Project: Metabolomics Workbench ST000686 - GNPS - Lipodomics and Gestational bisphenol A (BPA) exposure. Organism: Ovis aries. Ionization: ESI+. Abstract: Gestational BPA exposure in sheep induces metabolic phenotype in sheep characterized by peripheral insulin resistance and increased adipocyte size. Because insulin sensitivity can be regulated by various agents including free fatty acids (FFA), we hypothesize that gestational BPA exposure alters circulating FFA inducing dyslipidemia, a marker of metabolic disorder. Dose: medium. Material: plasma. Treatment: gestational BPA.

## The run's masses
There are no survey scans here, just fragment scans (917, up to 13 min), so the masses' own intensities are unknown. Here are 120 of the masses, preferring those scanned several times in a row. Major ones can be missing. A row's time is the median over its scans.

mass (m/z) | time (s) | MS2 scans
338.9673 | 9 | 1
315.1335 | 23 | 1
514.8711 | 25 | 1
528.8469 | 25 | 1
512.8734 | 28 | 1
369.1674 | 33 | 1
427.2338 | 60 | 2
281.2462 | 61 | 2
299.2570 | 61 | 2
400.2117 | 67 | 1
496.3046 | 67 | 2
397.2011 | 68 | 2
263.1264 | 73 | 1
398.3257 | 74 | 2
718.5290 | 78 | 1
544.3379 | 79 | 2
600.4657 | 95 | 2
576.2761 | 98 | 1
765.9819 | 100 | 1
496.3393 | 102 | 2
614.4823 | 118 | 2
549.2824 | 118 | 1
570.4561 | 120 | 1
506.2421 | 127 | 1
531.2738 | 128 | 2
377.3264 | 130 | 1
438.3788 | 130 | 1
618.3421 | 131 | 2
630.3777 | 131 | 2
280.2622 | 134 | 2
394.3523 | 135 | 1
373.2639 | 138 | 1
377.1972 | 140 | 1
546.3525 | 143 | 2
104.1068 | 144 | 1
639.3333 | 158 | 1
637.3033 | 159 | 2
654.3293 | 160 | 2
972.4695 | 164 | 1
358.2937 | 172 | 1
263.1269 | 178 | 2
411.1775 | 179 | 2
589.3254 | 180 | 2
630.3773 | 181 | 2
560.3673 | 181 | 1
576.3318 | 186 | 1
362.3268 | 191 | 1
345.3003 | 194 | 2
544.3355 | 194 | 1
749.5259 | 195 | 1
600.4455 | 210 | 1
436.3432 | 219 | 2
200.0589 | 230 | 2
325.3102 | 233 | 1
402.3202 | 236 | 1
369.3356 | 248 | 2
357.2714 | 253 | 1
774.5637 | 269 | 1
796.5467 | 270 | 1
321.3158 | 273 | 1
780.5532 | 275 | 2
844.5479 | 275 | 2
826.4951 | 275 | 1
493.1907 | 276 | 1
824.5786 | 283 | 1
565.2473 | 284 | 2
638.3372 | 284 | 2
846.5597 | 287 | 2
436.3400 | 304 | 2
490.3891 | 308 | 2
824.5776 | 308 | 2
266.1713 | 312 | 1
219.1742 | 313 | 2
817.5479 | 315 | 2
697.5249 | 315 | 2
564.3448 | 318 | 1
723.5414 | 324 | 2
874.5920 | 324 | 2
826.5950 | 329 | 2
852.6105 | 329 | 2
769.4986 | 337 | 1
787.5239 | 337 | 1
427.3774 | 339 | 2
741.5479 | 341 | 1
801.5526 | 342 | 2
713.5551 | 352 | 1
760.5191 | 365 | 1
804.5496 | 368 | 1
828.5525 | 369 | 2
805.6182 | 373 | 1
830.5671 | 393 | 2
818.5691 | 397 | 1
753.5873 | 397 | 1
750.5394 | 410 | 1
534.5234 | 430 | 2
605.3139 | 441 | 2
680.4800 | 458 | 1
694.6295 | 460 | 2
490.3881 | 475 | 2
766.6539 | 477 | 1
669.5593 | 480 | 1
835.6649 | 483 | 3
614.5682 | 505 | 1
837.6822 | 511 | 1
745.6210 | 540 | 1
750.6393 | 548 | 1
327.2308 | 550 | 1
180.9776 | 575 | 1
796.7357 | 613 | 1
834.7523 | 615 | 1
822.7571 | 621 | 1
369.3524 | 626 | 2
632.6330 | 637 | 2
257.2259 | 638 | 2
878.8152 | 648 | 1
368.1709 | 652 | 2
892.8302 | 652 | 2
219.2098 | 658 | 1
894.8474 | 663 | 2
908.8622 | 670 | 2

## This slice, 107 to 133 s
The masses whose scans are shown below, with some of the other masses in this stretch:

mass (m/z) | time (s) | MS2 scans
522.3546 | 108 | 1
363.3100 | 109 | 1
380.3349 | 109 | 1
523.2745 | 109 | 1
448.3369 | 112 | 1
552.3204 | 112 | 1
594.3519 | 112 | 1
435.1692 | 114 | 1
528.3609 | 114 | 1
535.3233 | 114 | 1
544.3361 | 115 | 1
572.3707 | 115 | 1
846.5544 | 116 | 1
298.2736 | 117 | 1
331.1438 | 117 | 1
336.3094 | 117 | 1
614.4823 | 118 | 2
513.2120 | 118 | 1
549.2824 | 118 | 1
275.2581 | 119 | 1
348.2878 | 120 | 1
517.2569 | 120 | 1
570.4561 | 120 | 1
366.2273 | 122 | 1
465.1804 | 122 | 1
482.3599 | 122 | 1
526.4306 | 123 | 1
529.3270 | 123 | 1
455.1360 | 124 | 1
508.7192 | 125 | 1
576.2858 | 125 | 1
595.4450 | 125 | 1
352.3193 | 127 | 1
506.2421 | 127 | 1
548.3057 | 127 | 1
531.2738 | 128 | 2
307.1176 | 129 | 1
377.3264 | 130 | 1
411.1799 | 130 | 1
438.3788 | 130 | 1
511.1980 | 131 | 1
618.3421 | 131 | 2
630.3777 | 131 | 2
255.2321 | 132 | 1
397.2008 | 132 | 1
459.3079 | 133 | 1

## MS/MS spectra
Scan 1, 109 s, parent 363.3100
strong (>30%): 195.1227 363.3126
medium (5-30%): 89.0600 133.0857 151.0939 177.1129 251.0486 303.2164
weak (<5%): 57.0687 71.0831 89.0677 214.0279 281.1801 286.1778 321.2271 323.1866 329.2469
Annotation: Tentatively 3,6,9,12-Tetraoxatetracosan-1-ol, CCCCCCCCCCCCOCCOCCOCCOCCO or a related isomer (C20H42O5, [M+H]+). This scan alone may not settle the call. (p = 0.52).
Annotated peaks: m/z 363.3126 C20H43O5+ (precursor) | m/z 195.1227 C8H19O5+

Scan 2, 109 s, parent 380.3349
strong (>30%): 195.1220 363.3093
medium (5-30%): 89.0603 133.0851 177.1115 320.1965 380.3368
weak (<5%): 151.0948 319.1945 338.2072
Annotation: Elutes with scan 1, and the two masses fit one molecule, C20H42O5, as [M+H]+ there and [M+NH4]+ here. [M+NH4]+ of C20H42O5; probably 3,6,9,12-Tetraoxatetracosan-1-ol, CCCCCCCCCCCCOCCOCCOCCOCCO or a near isomer. (p = 0.79).
Annotated peaks: m/z 380.3368 C20H46NO5+ (precursor) | m/z 363.3093 C20H43O5+ loss of NH3 | m/z 195.1220 C8H19O5+

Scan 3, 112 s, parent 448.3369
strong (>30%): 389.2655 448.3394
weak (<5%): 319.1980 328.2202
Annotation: Tentatively the lipid CAR 18:1 (C25H47NO4, [M+Na]+). (p = 0.65).
Annotated peaks: m/z 448.3394 C25H47NNaO4+ (precursor) | m/z 389.2655 C22H38NaO4+ loss of C3H9N

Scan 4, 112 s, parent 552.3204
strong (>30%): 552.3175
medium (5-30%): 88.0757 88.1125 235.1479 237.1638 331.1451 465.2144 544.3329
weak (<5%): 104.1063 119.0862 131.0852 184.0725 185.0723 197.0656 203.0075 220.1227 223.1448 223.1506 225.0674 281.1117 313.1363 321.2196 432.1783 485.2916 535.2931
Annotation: Low-mass fragments fit 131.0852 C10H11+, 104.1063 C5H14NO+, 88.1125 C5H14N+, 88.0757 C4H10NO+. No formula scored well. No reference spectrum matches.

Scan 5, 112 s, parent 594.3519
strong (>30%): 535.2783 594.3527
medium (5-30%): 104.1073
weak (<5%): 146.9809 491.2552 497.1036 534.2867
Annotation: Probably LPC 22:4, C30H54NO7P, as [M+Na]+. (p = 0.87).
Annotated peaks: m/z 594.3527 C30H54NNaO7P+ (precursor) | m/z 535.2783 C27H45NaO7P+ loss of C3H9N | m/z 146.9809 C2H5NaO4P+ | m/z 104.1073 C5H14NO+

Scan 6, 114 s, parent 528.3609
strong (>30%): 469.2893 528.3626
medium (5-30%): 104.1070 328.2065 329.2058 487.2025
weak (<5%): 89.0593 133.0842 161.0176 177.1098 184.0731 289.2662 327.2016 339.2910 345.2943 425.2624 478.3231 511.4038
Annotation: Losses from the precursor: C3H9N to 469.2893. Low-mass fragments fit 104.1070 C5H14NO+. No formula scored well. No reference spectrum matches.

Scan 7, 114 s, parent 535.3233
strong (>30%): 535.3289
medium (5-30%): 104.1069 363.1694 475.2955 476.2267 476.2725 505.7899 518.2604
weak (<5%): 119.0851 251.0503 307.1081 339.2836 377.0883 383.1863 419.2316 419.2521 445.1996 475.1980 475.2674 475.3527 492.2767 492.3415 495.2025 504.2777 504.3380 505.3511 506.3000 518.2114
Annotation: Losses from the precursor: CH5N to 504.2777. Low-mass fragments fit 119.0851 C9H11+, 104.1069 C5H14NO+. Often a marker: 104.1069 (choline); isomers are possible. No formula scored well. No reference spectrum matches.

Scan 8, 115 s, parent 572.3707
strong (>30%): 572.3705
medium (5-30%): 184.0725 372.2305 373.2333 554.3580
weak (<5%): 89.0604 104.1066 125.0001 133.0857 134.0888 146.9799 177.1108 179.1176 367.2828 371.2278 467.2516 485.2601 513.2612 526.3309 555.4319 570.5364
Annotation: Appears at about the same time as scan 5, and the two masses fit one molecule, C30H54NO7P, as [M+Na]+ there and [M+H]+ here. That would make the ion C30H55NO7P+.
Annotated peaks: m/z 572.3705 C30H55NO7P+ (precursor) | m/z 554.3580 C30H53NO6P+ loss of H2O | m/z 373.2333 C16H38O7P+ | m/z 372.2305 C19H35NO4P+ | m/z 367.2828 C22H39O4+ | m/z 184.0725 C5H15NO4P+ | m/z 104.1066 C5H14NO+

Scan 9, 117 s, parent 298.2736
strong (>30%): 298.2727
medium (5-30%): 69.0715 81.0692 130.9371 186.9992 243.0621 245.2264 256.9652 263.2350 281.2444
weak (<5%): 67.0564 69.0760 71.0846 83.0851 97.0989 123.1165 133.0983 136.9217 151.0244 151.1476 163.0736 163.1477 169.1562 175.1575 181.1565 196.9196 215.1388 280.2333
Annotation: Composition C18H36NO2+; not identified further.

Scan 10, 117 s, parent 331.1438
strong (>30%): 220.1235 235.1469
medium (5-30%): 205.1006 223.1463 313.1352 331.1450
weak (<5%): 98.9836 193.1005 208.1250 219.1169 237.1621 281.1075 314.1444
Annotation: Tentative formulas, best first: C20H24ClO2+ 0.12; C19H24O3P+ 0.11. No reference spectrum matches.

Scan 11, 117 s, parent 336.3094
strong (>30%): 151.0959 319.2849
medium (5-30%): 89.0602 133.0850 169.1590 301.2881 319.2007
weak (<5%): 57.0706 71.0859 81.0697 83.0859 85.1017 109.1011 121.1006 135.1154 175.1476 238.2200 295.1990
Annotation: [M+NH4]+ of C18H38O4; probably Triethylene Glycol Monododecyl Ether, CCCCCCCCCCCCOCCOCCOCCO or a near isomer. (p = 0.78).
Annotated peaks: m/z 319.2849 C18H39O4+ loss of NH3 | m/z 169.1590 C11H21O+ | m/z 151.0959 C6H15O4+ | m/z 71.0859 C5H11+

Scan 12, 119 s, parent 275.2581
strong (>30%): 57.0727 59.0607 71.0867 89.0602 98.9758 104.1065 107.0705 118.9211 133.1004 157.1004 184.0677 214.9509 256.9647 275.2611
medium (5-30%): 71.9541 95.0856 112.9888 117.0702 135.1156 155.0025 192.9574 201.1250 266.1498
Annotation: Low-mass fragments fit 107.0705 C4H11O3+, 89.0602 C4H9O2+, 59.0607 C2H7N2+. Often a marker: 89.0602 (polyethylene glycol unit); isomers are possible. No formula scored well. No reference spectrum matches.

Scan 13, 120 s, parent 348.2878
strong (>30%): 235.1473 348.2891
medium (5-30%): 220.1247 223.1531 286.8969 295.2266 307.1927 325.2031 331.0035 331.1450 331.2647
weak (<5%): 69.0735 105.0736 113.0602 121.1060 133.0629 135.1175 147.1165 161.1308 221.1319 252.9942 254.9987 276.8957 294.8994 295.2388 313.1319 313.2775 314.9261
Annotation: Ion formula probably C22H38NO2+. This scan alone may not settle the call. Much of the strong signal is not assigned to this ion.

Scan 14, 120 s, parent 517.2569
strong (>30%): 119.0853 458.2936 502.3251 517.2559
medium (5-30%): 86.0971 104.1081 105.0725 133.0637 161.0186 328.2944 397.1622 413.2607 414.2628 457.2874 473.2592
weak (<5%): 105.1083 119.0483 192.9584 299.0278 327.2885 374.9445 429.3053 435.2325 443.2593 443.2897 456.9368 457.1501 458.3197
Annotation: Low-mass fragments fit 119.0853 C9H11+, 86.0971 C5H12N+. No formula scored well. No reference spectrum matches.

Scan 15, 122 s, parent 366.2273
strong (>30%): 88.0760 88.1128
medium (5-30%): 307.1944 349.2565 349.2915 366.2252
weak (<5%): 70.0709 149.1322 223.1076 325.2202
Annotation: Tentative formulas, best first: C20H32NO5+ 0.55. If C20H32NO5+: fragment formulas: 88.1128 C5H14N+, 88.0760 C4H10NO+. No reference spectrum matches.

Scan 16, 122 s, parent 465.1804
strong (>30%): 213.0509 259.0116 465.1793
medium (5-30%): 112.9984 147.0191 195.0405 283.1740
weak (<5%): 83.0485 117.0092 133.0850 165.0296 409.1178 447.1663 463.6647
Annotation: Tentative formulas, best first: C21H29N4O6S+ 0.29. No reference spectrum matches.

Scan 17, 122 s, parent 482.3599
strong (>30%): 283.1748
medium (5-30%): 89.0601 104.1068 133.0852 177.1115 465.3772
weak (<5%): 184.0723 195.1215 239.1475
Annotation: Ion formula probably C24H53NO6P+.

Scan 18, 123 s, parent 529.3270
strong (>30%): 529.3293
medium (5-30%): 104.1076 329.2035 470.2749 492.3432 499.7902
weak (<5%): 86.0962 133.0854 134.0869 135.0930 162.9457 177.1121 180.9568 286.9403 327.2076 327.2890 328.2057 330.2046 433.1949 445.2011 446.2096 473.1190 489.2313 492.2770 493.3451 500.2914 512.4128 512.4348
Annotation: Low-mass fragments fit 104.1076 C5H14NO+, 86.0962 C5H12N+. Often a marker: 104.1076 (choline); isomers are possible. No formula scored well. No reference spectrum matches.

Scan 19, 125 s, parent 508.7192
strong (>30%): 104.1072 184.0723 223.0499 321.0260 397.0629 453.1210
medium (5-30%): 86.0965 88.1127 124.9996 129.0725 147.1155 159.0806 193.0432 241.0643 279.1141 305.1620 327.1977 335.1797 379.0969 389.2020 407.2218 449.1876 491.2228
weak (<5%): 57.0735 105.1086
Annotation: Low-mass fragments fit 104.1072 C5H14NO+, 88.1127 C5H14N+, 86.0965 C5H12N+. Often a marker: 104.1072 (choline); isomers are possible. No formula scored well. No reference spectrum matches.

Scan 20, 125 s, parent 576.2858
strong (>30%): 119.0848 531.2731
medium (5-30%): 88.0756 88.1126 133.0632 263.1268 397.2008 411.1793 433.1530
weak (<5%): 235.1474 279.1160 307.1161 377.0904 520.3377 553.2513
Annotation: Low-mass fragments fit 119.0848 C9H11+, 88.1126 C5H14N+, 88.0756 C4H10NO+. No formula scored well. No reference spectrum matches.

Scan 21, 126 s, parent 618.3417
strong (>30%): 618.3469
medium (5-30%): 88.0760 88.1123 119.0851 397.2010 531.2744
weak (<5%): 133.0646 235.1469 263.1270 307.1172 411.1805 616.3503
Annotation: Low-mass fragments fit 119.0851 C9H11+, 88.1123 C5H14N+, 88.0760 C4H10NO+. Tentative formulas, best first: C37H48NO7+ 0.14; C30H53NO10P+ 0.08. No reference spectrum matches.

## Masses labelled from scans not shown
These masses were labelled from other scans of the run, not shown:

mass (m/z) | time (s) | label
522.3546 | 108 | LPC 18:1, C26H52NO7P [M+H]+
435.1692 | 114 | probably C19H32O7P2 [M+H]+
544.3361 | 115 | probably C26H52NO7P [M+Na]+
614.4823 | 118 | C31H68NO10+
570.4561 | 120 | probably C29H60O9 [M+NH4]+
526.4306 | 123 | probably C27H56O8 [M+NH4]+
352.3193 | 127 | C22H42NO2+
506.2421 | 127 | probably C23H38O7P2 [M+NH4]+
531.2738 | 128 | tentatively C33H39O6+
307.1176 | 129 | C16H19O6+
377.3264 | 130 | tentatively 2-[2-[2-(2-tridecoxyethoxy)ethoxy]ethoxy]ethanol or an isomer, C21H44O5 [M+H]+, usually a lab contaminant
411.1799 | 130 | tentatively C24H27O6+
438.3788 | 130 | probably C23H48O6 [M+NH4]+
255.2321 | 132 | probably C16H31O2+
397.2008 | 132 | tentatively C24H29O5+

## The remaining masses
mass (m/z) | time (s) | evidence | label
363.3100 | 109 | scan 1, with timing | probably [M+H]+ of the molecule that gives 380.3349 (likely 3,6,9,12-Tetraoxatetracosan-1-ol or an isomer), usually a lab contaminant
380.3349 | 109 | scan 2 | likely 3,6,9,12-Tetraoxatetracosan-1-ol or an isomer, C20H42O5 [M+NH4]+, usually a lab contaminant
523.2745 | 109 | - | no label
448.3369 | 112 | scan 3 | tentatively CAR 18:1, C25H47NO4 [M+Na]+
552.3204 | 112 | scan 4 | no label
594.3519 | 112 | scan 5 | likely LPC 22:4, C30H54NO7P [M+Na]+
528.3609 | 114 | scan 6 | no label
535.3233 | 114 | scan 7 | no label
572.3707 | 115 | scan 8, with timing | probably [M+H]+ of the molecule that gives 594.3519 (likely LPC 22:4)
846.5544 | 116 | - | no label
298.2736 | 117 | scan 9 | probably C18H36NO2+
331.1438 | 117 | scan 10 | no label
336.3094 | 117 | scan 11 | likely Triethylene Glycol Monododecyl Ether or an isomer, C18H38O4 [M+NH4]+, usually a lab contaminant
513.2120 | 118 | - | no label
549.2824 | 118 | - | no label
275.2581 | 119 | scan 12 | no label
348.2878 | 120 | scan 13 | tentatively C22H38NO2+ (the spectrum may be mixed)
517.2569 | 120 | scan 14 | no label
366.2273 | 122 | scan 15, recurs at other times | no label (perhaps background, or a peak's tail)
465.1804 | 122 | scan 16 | no label
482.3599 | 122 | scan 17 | tentatively C24H53NO6P+
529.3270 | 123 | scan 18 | no label
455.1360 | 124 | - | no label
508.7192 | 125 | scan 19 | no label
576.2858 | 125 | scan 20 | no label
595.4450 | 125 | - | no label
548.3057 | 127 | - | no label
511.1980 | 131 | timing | probably [M+Na]+ of the molecule that gives 506.2421 (C23H38O7P2)
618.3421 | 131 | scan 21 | no label
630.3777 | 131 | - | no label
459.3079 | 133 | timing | probably [M+K]+ of the molecule that gives 438.3788 (C23H48O6)

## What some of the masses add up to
- At 109 s, 2 masses probably come from one molecule, likely 3,6,9,12-Tetraoxatetracosan-1-ol or an isomer (C20H42O5), usually a lab contaminant: 380.3349 [M+NH4]+ and 363.3100 [M+H]+.
- At 112 s, 2 masses probably come from one molecule, likely LPC 22:4 (C30H54NO7P): 594.3519 [M+Na]+ and 572.3707 [M+H]+.
- At 127 s, 2 masses probably come from one molecule, C23H38O7P2: 506.2421 [M+NH4]+ and 511.1980 [M+Na]+.
- At 130 s, 2 masses probably come from one molecule, C23H48O6: 438.3788 [M+NH4]+ and 459.3079 [M+K]+.